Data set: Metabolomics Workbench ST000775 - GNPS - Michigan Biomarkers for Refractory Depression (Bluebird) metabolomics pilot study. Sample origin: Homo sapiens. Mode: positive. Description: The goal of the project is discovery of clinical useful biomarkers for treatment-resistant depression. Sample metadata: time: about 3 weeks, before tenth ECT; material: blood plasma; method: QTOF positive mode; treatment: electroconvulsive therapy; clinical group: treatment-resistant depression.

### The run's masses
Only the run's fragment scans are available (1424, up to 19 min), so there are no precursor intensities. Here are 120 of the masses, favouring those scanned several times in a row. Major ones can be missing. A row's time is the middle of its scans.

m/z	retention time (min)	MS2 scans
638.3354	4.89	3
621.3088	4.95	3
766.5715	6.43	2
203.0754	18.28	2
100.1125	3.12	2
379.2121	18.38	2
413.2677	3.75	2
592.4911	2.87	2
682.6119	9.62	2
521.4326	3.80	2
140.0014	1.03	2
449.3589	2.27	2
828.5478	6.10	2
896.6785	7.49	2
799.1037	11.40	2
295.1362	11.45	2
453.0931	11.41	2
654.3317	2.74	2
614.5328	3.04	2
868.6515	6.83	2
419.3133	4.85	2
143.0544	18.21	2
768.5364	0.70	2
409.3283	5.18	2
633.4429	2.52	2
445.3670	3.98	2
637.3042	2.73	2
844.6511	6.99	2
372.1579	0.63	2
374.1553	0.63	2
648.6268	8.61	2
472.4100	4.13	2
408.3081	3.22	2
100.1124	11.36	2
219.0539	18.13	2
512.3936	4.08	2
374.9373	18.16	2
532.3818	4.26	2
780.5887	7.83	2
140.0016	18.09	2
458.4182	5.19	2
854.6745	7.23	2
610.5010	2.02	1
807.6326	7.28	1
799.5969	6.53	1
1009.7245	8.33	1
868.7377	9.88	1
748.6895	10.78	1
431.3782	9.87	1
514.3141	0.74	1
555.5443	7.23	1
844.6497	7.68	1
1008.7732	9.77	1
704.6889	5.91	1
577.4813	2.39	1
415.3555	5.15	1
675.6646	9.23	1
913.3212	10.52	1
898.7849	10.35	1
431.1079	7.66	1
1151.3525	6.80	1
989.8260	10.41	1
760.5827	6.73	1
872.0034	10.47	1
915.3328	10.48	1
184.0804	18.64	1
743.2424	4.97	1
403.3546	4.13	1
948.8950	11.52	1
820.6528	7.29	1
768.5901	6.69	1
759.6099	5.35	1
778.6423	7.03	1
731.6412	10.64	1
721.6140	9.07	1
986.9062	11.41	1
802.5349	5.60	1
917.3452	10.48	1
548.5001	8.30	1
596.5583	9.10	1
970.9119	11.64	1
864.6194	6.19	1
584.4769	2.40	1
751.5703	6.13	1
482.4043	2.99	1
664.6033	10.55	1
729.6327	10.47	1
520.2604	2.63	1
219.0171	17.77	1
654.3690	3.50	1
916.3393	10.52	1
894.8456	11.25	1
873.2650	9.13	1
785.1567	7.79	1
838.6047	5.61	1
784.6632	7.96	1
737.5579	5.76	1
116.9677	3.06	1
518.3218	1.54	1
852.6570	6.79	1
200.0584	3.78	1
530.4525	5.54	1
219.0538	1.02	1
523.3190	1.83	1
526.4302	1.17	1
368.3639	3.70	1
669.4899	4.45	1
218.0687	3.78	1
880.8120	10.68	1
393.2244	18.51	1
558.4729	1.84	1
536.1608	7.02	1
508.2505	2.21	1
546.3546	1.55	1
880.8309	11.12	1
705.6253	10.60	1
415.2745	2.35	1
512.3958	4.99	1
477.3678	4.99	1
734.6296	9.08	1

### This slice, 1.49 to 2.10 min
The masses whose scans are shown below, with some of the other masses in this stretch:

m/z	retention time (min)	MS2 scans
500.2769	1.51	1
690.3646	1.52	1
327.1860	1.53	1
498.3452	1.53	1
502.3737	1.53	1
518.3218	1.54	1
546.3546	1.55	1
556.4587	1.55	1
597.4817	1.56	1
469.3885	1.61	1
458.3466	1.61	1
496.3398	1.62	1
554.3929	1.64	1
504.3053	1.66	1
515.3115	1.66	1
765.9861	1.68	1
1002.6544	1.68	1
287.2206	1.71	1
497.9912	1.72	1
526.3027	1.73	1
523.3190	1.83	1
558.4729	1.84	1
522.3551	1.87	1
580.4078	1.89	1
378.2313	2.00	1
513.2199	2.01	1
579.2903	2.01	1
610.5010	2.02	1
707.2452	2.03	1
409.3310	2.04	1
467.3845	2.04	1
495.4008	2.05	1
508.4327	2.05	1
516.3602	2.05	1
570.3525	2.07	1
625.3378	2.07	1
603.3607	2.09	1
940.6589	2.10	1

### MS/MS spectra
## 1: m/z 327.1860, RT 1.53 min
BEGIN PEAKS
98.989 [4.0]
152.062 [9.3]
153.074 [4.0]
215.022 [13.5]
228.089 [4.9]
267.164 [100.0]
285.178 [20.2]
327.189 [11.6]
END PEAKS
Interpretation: Likely metal adduct ion. (p = 0.59)

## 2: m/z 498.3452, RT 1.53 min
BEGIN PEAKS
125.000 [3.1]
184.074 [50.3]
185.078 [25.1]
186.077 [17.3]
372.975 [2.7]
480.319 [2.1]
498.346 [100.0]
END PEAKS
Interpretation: Ion formula probably C24H51NO7P+. The selected precursor is its M+2 isotope peak. (p = 0.81)

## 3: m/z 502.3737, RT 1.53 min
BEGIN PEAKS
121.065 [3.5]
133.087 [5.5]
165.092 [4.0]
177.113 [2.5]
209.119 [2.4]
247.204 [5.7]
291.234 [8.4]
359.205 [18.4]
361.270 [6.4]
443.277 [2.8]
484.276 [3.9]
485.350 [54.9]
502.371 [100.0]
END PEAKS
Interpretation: Precursor loses NH3 to 485.350. Small ions: 133.087 C6H13O3+.

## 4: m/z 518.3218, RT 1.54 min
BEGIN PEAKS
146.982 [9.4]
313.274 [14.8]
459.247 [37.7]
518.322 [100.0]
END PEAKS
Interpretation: Tentatively the lipid LPC 16:0 (C24H50NO7P, [M+Na]+). (p = 0.63)

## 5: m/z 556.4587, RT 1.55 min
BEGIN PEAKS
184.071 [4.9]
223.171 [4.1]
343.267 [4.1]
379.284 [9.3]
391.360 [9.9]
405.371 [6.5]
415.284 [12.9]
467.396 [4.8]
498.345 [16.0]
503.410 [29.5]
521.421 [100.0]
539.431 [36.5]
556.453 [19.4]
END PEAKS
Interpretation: Ion formula probably C32H62NO6+. (p = 0.59).
Chance of each structure for C32H58O6 [M+NH4]+:
0.34 13,20-dioxodotriacontanedioic acid, O=C(O)CCCCCCCCCCCC(=O)CCCCCCC(=O)CCCCCCCCCCCC(=O)O
0.66 not listed

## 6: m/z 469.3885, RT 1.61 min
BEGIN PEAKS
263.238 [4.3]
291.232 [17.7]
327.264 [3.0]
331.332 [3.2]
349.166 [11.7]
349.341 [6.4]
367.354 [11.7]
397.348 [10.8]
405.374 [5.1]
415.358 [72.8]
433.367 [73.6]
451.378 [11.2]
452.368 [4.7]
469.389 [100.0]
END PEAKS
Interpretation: Ion C28H53O5+, likely [M+H]+ of C28H52O5; structure open. (p = 0.87)

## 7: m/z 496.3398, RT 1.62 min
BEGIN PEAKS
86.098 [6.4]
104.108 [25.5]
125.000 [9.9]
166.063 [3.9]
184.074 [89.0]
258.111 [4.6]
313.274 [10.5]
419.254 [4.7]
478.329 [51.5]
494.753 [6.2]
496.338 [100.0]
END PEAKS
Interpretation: Elutes with scan 4, and together they fit one molecule, C24H50NO7P, as [M+Na]+ there and [M+H]+ here. LPC 16:0, C24H50NO7P, [M+H]+; lysophosphatidylcholine by its class-specific fragments. Branching and the place of the chain on the backbone are not determined.

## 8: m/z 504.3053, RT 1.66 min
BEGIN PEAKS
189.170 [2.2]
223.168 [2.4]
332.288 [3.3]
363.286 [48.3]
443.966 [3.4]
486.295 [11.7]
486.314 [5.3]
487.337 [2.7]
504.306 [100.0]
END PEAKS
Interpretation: Precursor loses H2O to 486.295, C2H8NO4P to 363.286.

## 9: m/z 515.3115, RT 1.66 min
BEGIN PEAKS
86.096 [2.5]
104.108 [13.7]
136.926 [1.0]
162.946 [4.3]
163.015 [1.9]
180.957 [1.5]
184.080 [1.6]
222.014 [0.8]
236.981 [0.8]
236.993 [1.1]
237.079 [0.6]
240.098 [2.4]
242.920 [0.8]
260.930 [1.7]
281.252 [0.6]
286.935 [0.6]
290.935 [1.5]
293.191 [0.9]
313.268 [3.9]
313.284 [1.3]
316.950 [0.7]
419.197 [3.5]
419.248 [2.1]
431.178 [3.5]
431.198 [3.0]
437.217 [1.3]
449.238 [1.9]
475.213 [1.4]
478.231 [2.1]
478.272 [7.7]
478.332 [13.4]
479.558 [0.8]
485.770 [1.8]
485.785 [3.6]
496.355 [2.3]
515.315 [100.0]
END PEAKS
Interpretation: Small ions: 104.108 C5H14NO+, 86.096 C5H12N+. Often a marker: 104.108 (choline), 86.096 (leucine or isoleucine immonium); isomers are possible.

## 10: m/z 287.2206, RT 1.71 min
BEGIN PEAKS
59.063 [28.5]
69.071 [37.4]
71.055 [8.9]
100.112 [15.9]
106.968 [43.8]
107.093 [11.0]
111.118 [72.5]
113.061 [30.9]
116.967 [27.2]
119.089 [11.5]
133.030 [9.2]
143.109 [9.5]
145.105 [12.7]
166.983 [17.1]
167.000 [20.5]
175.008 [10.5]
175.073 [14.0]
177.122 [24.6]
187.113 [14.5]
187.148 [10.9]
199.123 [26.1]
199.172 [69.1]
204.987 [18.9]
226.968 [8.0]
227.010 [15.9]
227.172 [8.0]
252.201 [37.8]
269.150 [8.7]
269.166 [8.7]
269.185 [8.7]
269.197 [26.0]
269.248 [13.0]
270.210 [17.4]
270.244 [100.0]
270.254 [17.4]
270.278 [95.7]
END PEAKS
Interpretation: Ion C16H31O4+, likely [M+H]+ of C16H30O4; structure open.

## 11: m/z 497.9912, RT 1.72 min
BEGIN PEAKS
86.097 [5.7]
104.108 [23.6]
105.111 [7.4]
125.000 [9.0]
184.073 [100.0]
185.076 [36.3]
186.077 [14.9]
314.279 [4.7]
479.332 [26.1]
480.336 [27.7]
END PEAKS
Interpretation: Small ions: 104.108 C5H14NO+, 86.097 C5H12N+. Often a marker: 104.108 (choline); isomers are possible.

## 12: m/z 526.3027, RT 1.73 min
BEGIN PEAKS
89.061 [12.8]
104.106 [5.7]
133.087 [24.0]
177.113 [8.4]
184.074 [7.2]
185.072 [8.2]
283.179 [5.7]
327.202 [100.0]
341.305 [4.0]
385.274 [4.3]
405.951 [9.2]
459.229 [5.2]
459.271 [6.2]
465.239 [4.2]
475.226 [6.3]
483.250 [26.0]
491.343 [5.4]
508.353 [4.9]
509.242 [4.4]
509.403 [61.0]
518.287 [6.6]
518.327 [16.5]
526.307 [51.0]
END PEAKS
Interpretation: Small ions: 133.087 C6H13O3+, 104.106 C5H14NO+, 89.061 C4H9O2+. Often a marker: 133.087 (polyethylene glycol unit); isomers are possible.

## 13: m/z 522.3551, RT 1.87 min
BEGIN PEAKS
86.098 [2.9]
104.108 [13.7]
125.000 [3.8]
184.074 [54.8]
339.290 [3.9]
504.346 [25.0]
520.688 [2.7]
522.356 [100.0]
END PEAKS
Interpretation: lysophosphatidylcholine; LPC 18:1; C26H52NO7P; [M+H]+.

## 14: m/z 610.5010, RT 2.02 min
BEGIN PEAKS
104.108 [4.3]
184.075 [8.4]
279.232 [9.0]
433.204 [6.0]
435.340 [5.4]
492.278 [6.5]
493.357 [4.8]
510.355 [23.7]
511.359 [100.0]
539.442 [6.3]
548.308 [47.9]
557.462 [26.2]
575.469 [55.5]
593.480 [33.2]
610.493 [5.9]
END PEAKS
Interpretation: Ion formula probably C36H68NO6+. This scan alone may not settle the call. Much of the strong signal is not assigned to this ion.

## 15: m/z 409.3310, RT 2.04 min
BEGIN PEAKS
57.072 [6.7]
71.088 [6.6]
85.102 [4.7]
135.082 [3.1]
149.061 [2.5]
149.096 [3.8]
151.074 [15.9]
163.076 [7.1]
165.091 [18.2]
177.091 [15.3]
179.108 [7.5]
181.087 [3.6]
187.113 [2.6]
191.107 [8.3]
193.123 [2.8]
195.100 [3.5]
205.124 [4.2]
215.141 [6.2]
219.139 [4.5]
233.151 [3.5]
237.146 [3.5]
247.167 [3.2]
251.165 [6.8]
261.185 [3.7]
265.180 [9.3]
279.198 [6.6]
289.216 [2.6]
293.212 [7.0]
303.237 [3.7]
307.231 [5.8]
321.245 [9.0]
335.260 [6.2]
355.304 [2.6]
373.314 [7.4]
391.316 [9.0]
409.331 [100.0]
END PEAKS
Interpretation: Small ions: 135.082 C9H11O+, 85.102 C6H13+.

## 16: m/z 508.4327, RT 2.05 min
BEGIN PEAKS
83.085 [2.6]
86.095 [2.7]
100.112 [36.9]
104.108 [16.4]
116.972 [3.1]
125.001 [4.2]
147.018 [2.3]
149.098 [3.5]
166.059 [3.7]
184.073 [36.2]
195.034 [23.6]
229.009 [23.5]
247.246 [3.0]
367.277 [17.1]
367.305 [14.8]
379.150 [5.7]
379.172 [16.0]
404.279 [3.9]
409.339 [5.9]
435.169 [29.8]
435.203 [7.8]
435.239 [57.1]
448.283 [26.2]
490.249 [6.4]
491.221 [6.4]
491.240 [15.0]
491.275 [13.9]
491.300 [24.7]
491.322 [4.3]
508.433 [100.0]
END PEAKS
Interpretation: Small ions: 149.098 C10H13O+, 104.108 C5H14NO+, 100.112 C6H14N+. Often a marker: 104.108 (choline); isomers are possible.

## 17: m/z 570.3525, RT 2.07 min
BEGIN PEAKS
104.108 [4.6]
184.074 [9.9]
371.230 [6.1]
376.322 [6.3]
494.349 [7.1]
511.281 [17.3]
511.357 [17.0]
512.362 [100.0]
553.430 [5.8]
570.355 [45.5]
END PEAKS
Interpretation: Tentatively the lipid LPC 20:2 (C28H54NO7P, [M+Na]+). (p = 0.54)

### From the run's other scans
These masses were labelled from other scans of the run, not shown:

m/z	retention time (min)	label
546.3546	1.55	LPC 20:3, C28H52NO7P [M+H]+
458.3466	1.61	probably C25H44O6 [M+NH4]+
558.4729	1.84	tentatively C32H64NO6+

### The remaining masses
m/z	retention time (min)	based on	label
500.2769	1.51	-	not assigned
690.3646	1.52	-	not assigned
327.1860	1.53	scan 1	probably a metal adduct ion
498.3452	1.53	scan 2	perhaps an isotope peak of C24H51NO7P+
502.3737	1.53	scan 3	not assigned
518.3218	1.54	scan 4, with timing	probably [M+Na]+ of the molecule that gives 496.3398 (LPC 16:0)
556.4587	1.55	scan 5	tentatively C32H62NO6+
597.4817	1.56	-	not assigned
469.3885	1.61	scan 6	probably C28H52O5 [M+H]+
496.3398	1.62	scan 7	LPC 16:0, C24H50NO7P [M+H]+
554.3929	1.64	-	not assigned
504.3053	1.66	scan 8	not assigned
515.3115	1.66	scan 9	not assigned
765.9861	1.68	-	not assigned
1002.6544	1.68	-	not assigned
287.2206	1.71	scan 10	probably C16H30O4 [M+H]+
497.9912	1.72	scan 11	not assigned
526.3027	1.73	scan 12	not assigned
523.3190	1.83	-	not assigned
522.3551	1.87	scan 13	LPC 18:1, C26H52NO7P [M+H]+
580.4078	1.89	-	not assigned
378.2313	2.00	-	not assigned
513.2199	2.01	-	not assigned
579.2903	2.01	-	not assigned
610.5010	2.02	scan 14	tentatively C36H68NO6+ (the spectrum may be mixed)
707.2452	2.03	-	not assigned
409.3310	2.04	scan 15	not assigned
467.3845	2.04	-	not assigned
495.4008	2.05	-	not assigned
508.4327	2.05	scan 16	not assigned
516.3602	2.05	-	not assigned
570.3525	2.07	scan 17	tentatively LPC 20:2, C28H54NO7P [M+Na]+
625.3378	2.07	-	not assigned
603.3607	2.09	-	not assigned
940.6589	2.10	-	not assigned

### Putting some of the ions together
- At 1.62 min, 2 masses probably come from one molecule, LPC 16:0 (C24H50NO7P): 496.3398 [M+H]+ and 518.3218 [M+Na]+.